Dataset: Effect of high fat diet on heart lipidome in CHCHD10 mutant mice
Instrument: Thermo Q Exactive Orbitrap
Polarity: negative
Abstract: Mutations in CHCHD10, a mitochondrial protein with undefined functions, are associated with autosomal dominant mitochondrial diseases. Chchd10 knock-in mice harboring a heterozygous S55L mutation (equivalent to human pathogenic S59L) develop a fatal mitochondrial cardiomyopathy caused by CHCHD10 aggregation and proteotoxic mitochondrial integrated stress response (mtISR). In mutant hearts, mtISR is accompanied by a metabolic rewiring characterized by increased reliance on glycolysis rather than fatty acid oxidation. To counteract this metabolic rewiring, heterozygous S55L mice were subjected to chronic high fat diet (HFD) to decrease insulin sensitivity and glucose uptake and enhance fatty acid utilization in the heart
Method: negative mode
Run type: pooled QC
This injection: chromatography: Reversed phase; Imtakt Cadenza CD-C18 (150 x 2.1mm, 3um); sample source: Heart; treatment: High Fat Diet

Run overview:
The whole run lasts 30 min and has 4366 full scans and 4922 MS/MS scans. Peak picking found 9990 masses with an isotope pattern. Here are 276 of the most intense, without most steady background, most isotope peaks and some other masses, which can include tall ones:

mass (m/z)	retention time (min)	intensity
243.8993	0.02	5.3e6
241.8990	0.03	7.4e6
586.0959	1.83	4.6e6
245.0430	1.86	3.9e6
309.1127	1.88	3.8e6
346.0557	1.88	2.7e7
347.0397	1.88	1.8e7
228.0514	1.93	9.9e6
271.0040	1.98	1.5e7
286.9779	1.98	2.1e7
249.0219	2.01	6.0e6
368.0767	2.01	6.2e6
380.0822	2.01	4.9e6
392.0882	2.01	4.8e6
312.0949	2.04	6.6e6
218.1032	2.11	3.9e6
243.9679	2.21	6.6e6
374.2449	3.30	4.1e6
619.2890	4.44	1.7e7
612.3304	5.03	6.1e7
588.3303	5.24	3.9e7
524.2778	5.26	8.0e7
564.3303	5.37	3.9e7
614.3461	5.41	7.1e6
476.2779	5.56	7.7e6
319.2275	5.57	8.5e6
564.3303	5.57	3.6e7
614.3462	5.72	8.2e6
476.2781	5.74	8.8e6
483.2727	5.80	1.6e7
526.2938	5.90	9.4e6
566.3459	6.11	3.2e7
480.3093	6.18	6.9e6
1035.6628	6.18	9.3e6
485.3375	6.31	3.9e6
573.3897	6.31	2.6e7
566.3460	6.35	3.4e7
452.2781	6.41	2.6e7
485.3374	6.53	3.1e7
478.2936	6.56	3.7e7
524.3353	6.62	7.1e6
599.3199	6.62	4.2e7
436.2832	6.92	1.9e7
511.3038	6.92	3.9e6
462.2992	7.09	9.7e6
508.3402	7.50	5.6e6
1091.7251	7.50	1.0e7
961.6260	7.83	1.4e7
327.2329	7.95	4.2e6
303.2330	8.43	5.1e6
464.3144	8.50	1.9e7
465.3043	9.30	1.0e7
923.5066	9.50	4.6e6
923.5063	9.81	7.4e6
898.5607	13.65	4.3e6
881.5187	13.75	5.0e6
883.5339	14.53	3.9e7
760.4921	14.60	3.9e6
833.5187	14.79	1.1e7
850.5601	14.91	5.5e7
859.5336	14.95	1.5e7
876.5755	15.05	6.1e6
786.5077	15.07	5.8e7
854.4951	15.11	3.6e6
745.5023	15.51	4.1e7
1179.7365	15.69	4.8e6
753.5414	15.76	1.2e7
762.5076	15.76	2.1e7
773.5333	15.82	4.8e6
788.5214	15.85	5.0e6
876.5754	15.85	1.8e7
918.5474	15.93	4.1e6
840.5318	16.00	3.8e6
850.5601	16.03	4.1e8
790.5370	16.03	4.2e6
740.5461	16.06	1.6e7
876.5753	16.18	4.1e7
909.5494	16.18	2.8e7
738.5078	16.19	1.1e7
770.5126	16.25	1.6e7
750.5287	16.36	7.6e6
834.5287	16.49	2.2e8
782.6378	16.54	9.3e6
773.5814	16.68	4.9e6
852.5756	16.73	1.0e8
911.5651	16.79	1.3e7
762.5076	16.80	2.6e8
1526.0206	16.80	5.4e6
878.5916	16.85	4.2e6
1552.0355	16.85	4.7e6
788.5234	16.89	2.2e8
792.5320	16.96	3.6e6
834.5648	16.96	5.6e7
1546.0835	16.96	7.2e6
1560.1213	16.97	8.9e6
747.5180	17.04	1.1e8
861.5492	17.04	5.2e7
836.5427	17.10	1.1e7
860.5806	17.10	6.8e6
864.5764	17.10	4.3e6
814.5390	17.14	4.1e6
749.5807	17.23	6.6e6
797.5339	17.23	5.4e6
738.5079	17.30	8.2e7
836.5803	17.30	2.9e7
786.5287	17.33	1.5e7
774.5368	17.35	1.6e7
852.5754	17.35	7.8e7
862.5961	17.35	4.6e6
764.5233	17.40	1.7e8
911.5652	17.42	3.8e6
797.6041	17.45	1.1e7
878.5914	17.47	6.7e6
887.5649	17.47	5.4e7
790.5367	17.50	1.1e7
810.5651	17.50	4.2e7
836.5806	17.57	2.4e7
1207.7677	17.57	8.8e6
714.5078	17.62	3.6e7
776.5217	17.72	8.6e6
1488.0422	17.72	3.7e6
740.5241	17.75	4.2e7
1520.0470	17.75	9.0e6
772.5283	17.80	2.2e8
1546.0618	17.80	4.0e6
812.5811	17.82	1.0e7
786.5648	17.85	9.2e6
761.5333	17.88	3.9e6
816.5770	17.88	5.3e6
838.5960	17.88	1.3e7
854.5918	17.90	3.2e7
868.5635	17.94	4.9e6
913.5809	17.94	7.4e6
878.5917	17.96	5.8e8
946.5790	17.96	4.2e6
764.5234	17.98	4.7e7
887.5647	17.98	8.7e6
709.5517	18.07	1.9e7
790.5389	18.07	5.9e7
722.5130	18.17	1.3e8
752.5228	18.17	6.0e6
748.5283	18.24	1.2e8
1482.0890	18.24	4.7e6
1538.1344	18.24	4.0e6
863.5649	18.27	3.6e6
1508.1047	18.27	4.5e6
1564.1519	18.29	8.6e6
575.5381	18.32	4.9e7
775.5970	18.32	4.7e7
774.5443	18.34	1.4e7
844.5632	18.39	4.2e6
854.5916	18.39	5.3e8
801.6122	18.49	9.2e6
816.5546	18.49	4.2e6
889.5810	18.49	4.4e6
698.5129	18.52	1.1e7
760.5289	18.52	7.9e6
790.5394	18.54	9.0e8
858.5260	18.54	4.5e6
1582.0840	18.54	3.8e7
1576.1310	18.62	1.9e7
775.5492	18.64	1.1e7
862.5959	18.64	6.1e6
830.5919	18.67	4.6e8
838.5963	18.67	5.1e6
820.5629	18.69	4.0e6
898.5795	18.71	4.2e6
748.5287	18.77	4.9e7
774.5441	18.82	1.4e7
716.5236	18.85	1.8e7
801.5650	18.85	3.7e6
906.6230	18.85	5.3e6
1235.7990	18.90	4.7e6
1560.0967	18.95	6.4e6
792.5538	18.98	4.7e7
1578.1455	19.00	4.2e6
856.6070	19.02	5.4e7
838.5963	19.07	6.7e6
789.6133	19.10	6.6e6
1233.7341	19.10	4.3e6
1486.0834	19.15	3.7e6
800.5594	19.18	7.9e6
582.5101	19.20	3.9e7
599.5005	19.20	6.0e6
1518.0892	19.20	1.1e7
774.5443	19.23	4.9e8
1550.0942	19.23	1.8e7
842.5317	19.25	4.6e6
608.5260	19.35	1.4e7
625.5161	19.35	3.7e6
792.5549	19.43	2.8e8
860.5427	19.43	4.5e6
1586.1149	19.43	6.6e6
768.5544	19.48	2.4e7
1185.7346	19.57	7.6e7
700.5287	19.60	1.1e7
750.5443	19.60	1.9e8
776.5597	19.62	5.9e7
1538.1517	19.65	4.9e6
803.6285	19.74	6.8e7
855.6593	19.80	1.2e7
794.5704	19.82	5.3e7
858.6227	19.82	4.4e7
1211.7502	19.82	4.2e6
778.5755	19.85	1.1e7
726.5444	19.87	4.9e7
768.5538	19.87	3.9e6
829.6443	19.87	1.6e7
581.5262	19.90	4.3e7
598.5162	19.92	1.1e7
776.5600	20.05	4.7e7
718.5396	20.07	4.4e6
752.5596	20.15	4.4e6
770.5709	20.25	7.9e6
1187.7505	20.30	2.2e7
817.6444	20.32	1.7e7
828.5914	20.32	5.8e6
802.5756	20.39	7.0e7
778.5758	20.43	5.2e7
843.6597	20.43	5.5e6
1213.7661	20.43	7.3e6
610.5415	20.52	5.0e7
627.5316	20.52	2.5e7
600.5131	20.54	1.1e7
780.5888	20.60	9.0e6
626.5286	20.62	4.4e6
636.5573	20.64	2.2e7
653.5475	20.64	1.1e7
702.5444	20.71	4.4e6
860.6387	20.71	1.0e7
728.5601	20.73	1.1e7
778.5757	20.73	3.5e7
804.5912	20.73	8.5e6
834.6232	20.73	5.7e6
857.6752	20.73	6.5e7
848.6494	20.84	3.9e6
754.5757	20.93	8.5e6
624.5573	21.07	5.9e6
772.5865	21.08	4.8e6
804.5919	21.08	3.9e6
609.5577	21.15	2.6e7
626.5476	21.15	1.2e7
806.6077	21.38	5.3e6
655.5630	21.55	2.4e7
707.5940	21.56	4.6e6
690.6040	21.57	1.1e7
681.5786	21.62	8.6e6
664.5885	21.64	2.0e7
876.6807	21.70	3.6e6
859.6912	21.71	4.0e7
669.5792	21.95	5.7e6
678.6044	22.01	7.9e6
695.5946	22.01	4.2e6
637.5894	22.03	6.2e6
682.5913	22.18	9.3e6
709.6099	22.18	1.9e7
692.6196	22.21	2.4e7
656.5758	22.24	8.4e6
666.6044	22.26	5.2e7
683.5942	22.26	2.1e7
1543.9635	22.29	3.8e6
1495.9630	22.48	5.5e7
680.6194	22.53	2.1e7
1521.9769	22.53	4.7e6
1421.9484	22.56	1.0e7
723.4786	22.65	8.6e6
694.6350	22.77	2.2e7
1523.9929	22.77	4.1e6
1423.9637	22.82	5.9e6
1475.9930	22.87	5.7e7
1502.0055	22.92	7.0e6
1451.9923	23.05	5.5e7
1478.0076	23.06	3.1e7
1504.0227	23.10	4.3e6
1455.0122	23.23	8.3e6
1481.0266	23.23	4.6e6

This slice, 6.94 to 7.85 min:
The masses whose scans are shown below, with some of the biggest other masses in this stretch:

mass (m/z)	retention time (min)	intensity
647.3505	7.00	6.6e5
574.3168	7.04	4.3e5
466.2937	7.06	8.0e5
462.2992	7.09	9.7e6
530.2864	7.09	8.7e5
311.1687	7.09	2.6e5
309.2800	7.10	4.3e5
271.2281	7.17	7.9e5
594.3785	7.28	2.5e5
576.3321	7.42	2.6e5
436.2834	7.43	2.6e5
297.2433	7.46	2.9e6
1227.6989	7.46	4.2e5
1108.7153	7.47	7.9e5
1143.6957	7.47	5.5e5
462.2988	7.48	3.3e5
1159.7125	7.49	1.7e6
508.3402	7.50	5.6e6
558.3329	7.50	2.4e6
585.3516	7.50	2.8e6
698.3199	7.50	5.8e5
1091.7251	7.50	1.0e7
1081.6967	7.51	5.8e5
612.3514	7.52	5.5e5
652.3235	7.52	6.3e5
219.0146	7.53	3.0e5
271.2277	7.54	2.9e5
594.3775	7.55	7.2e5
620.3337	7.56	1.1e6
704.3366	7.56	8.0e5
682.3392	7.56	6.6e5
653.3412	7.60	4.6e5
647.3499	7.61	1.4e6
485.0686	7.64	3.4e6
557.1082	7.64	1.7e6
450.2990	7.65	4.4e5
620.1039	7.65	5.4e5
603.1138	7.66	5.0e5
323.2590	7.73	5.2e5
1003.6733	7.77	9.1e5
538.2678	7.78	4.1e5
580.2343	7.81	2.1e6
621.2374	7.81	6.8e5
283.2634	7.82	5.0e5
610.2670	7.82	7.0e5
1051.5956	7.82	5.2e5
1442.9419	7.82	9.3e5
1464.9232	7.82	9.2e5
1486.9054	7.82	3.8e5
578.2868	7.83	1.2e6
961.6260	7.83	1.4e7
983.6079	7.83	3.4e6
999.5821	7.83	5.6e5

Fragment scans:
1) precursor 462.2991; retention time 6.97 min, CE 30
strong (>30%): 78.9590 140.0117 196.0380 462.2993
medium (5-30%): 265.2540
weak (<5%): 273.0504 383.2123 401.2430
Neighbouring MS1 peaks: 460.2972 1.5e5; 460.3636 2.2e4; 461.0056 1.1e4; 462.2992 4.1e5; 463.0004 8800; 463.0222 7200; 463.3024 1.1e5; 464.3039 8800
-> Composition C23H45NO6P-; not identified further. Estimated probability 1.00. Likely class: Glycerophospholipids.
Peak assignments:
  462.2993: C23H45NO6P- precursor
  265.2540: C18H33O- (C5H12NO5P lost)
  196.0380: C5H11NO5P-
  140.0117: C2H7NO4P-
  78.9590: O3P-

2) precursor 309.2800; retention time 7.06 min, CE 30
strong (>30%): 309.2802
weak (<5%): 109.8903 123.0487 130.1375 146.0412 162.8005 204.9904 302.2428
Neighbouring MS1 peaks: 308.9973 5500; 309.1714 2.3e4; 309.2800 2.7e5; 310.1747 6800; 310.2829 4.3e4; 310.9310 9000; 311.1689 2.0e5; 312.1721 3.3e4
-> Ion formula probably C20H37O2-. May be an in-source fragment.

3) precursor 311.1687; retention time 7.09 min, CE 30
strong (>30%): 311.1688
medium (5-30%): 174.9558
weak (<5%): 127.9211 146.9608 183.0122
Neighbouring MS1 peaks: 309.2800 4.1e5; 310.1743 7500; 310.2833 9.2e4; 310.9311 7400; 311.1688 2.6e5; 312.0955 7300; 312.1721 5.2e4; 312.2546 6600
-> Composition C17H27O3S-; not identified further. A better scan would help confirm this.

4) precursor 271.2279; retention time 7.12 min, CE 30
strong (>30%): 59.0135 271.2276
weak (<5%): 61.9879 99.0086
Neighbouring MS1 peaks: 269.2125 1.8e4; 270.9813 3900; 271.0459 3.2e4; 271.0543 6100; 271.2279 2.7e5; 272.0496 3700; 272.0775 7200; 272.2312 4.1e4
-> Ion formula probably C16H31O3-. Estimated probability 0.72. Likely class: Fatty Acyls.
Peak assignments:
  271.2276: C16H31O3- precursor
  59.0135: C2H3O2-

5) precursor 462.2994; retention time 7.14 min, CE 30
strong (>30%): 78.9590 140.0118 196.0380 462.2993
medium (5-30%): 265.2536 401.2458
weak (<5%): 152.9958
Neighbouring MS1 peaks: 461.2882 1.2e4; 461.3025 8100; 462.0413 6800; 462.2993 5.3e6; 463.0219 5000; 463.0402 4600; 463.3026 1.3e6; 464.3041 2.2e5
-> Composition C23H45NO6P-; not identified further. Estimated probability 1.00. Likely class: Glycerophospholipids.
Peak assignments:
  462.2993: C23H45NO6P- precursor
  401.2458: C21H38O5P- (C2H7NO lost)
  265.2536: C18H33O- (C5H12NO5P lost)
  196.0380: C5H11NO5P-
  152.9958: C3H6O5P-
  140.0118: C2H7NO4P-
  78.9590: O3P-

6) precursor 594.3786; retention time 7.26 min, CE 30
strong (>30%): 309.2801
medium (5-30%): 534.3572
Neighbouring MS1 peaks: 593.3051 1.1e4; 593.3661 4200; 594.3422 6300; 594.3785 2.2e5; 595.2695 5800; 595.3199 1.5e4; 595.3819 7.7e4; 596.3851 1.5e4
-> LPC 20:1, C28H56NO7P, [M+HCOO]-; lysophosphatidylcholine by its class-specific fragments.
Peak assignments:
  534.3572: C27H53NO7P- (C2H4O2 lost)
  309.2801: C20H37O2-

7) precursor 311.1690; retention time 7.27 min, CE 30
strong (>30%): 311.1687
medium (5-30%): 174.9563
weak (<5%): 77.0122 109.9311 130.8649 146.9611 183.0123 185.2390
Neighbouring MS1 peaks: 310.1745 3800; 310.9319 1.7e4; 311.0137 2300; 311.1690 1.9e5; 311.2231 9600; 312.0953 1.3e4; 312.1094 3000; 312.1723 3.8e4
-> Ion formula probably C17H27O3S-. The call may need more than this one scan.

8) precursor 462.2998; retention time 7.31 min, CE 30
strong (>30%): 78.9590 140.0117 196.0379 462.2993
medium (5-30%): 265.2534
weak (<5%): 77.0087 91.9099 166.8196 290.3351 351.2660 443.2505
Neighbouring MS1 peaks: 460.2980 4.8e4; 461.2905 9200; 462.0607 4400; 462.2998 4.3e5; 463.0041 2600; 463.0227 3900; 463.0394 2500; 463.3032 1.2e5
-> Composition C23H45NO6P-; not identified further. Estimated probability 1.00. Likely class: Glycerophospholipids.
Peak assignments:
  462.2993: C23H45NO6P- precursor
  351.2660: C18H40O4P- (C5H5NO2 lost)
  265.2534: C18H33O- (C5H12NO5P lost)
  196.0379: C5H11NO5P-
  140.0117: C2H7NO4P-
  78.9590: O3P-

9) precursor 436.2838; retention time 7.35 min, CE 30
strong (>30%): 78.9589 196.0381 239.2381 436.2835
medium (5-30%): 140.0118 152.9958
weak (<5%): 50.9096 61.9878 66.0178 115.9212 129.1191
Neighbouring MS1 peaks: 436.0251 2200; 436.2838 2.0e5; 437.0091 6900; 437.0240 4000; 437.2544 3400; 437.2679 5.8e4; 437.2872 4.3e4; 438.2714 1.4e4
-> Composition C21H43NO6P-; not identified further. Estimated probability 1.00. Likely class: Glycerophospholipids.
Peak assignments:
  436.2835: C21H43NO6P- precursor
  239.2381: C16H31O- (C5H12NO5P lost)
  196.0381: C5H11NO5P-
  152.9958: C3H6O5P-
  140.0118: C2H7NO4P-
  78.9589: O3P-

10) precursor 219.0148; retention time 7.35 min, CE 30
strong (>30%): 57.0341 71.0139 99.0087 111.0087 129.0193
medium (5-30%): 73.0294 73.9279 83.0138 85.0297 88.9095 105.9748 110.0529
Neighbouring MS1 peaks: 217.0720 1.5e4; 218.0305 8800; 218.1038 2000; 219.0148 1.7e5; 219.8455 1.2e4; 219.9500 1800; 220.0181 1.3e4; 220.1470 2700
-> Composition C7H7O8-; not identified further. Estimated probability 0.99.
Peak assignments:
  129.0193: C5H5O4- (C2H2O4 lost)
  111.0087: C5H3O3- (C2H4O5 lost)
  99.0087: C4H3O3- (C3H4O5 lost)
  85.0297: C4H5O2- (C3H2O6 lost)
  83.0138: C4H3O2- (C3H4O6 lost)
  73.0294: C3H5O2- (C4H2O6 lost)
  71.0139: C3H3O2- (C4H4O6 lost)
  57.0341: C3H5O- (C4H2O7 lost)

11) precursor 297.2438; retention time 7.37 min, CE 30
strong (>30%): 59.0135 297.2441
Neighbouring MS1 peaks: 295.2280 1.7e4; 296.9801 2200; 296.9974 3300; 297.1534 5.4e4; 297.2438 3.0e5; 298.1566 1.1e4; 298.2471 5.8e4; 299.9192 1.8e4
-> Composition C18H33O3-; not identified further. Estimated probability 0.97.
Peak assignments:
  297.2441: C18H33O3- precursor
  59.0135: C2H3O2-

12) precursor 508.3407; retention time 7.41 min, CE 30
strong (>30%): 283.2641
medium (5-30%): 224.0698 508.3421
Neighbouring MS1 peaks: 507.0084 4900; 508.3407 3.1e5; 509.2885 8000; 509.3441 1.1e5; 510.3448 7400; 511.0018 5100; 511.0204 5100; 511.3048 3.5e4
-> Composition C25H51NO7P-; not identified further. Estimated probability 1.00. Likely class: Glycerophospholipids.
Peak assignments:
  508.3421: C25H51NO7P- precursor
  283.2641: C18H35O2-
  224.0698: C7H15NO5P-

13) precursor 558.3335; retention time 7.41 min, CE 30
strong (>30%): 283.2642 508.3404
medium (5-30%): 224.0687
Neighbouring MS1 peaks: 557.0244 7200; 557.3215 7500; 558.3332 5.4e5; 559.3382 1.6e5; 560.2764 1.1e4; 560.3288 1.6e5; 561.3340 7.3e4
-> Likely the lipid LPC 18:0 (C26H54NO7P, [M+Cl]-). Estimated probability 0.86.
Peak assignments:
  283.2642: C18H35O2-

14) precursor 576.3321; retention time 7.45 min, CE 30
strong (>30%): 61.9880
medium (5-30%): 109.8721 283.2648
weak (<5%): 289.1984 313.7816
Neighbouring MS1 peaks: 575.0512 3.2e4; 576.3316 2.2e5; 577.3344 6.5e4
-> Ranked ion formulas (unconfirmed): C35H46NO6-, score 0.15. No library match.

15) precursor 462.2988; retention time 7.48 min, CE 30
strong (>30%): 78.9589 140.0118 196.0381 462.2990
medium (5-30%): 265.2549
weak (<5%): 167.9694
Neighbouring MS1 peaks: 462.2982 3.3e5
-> Composition C23H45NO6P-; not identified further. Estimated probability 1.00. Likely class: Glycerophospholipids.
Peak assignments:
  462.2990: C23H45NO6P- precursor
  196.0381: C5H11NO5P-
  167.9694: C2H3NO6P-
  140.0118: C2H7NO4P-
  78.9589: O3P-

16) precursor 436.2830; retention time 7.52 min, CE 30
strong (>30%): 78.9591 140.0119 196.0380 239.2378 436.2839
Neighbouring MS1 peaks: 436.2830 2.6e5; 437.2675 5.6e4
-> Composition C21H43NO6P-; not identified further. Estimated probability 1.00. Likely class: Glycerophospholipids.
Peak assignments:
  436.2839: C21H43NO6P- precursor
  239.2378: C16H31O- (C5H12NO5P lost)
  196.0380: C5H11NO5P-
  140.0119: C2H7NO4P-
  78.9591: O3P-

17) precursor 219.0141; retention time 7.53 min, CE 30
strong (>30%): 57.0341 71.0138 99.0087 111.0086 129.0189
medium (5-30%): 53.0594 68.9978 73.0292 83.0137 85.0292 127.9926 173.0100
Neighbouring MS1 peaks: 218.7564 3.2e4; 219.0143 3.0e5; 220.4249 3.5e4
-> Composition C7H7O8-; not identified further. Estimated probability 0.99.
Peak assignments:
  173.0100: C6H5O6- (CH2O2 lost)
  129.0189: C5H5O4- (C2H2O4 lost)
  111.0086: C5H3O3- (C2H4O5 lost)
  99.0087: C4H3O3- (C3H4O5 lost)
  85.0292: C4H5O2- (C3H2O6 lost)
  83.0137: C4H3O2- (C3H4O6 lost)
  73.0292: C3H5O2- (C4H2O6 lost)
  71.0138: C3H3O2- (C4H4O6 lost)
  68.9978: C3HO2- (C4H6O6 lost)
  57.0341: C3H5O- (C4H2O7 lost)

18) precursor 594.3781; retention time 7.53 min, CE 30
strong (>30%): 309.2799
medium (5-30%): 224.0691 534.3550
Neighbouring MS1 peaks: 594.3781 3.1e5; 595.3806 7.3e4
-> lysophosphatidylcholine; LPC 20:1; C28H56NO7P; [M+HCOO]-.
Peak assignments:
  534.3550: C27H53NO7P- (C2H4O2 lost)
  309.2799: C20H37O2-
  224.0691: C7H15NO5P-

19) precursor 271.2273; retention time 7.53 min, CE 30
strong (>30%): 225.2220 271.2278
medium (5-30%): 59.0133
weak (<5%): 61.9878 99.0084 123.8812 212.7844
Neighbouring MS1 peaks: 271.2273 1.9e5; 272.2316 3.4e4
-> Composition C16H31O3-; not identified further. Estimated probability 1.00. Likely class: Fatty Acyls.
Peak assignments:
  271.2278: C16H31O3- precursor
  225.2220: C15H29O- (CH2O2 lost)
  59.0133: C2H3O2-

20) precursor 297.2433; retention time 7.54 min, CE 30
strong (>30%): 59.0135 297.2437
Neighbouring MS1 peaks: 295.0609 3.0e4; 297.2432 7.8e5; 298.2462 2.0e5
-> Composition C18H33O3-; not identified further. May be an in-source fragment. Estimated probability 0.99.
Peak assignments:
  297.2437: C18H33O3- precursor
  59.0135: C2H3O2-

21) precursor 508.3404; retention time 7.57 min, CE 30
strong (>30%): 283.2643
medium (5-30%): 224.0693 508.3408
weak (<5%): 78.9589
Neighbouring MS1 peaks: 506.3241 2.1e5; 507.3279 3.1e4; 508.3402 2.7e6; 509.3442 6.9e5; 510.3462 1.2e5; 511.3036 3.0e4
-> Composition C25H51NO7P-; not identified further. Estimated probability 1.00. Likely class: Glycerophospholipids.
Peak assignments:
  508.3408: C25H51NO7P- precursor
  283.2643: C18H35O2-
  224.0693: C7H15NO5P-
  78.9589: O3P-

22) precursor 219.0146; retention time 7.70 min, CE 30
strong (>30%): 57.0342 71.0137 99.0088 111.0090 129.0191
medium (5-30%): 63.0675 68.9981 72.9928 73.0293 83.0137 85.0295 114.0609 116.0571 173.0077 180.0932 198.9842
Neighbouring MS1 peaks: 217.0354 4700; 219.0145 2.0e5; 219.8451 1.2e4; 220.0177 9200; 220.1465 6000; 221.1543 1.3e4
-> Composition C7H7O8-; not identified further. Estimated probability 0.99.
Peak assignments:
  129.0191: C5H5O4- (C2H2O4 lost)
  111.0090: C5H3O3- (C2H4O5 lost)
  99.0088: C4H3O3- (C3H4O5 lost)
  85.0295: C4H5O2- (C3H2O6 lost)
  83.0137: C4H3O2- (C3H4O6 lost)
  73.0293: C3H5O2- (C4H2O6 lost)
  72.9928: C2HO3- (C5H6O5 lost)
  71.0137: C3H3O2- (C4H4O6 lost)
  68.9981: C3HO2- (C4H6O6 lost)
  57.0342: C3H5O- (C4H2O7 lost)

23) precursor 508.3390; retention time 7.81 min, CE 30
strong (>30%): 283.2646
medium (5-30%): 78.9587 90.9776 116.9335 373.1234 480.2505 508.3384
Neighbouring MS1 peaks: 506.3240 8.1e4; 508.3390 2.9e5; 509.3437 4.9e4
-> Ranked ion formulas (unconfirmed): C27H46N3O6-, score 0.10. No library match.

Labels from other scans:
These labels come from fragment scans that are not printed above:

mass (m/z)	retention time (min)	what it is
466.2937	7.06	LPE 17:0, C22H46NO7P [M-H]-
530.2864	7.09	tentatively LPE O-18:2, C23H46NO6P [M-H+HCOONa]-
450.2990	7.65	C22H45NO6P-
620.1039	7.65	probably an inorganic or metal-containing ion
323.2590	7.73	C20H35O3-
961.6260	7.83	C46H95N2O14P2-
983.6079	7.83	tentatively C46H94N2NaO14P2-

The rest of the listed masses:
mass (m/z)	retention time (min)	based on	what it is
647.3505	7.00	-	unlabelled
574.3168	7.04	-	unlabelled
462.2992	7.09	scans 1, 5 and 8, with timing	probably [M-H]- of the molecule that gives 530.2864 (tentatively LPE O-18:2)
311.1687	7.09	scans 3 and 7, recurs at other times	probably C17H27O3S- (perhaps background, or a peak's tail)
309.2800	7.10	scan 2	tentatively C20H37O2-
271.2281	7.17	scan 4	tentatively C16H31O3-
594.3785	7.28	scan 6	LPC 20:1, C28H56NO7P [M+HCOO]-
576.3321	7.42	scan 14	unlabelled
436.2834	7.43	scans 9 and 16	C21H43NO6P-
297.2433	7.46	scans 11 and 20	C18H33O3-
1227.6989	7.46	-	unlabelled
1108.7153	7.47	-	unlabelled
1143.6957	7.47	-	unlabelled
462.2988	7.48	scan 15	C23H45NO6P-
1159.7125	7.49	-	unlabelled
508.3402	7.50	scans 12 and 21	C25H51NO7P-
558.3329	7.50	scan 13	likely LPC 18:0, C26H54NO7P [M+Cl]-
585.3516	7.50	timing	probably [M+NO3]- of the molecule that gives 558.3329 (likely LPC 18:0)
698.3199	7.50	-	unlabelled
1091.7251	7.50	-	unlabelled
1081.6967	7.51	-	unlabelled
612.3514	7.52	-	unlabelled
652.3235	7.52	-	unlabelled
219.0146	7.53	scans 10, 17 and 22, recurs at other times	C7H7O8- (perhaps background, or a peak's tail)
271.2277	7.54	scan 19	C16H31O3-
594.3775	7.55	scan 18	LPC 20:1, C28H56NO7P [M+HCOO]-
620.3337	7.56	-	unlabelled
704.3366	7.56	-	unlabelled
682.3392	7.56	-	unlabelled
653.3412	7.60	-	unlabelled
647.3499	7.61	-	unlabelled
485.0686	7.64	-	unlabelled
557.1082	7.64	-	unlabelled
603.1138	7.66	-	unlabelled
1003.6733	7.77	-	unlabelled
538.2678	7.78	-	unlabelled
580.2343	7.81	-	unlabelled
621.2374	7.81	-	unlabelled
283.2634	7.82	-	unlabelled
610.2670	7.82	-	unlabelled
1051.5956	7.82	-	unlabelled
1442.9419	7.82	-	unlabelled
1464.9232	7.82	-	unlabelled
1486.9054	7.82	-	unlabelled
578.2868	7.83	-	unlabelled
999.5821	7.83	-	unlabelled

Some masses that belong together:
- At 7.09 min, 2 masses probably come from one molecule, tentatively LPE O-18:2 (C23H46NO6P): 530.2864 [M-H+HCOONa]- and 462.2992 [M-H]-.
- At 7.50 min, 2 masses probably come from one molecule, likely LPC 18:0 (C26H54NO7P): 558.3329 [M+Cl]- and 585.3516 [M+NO3]-.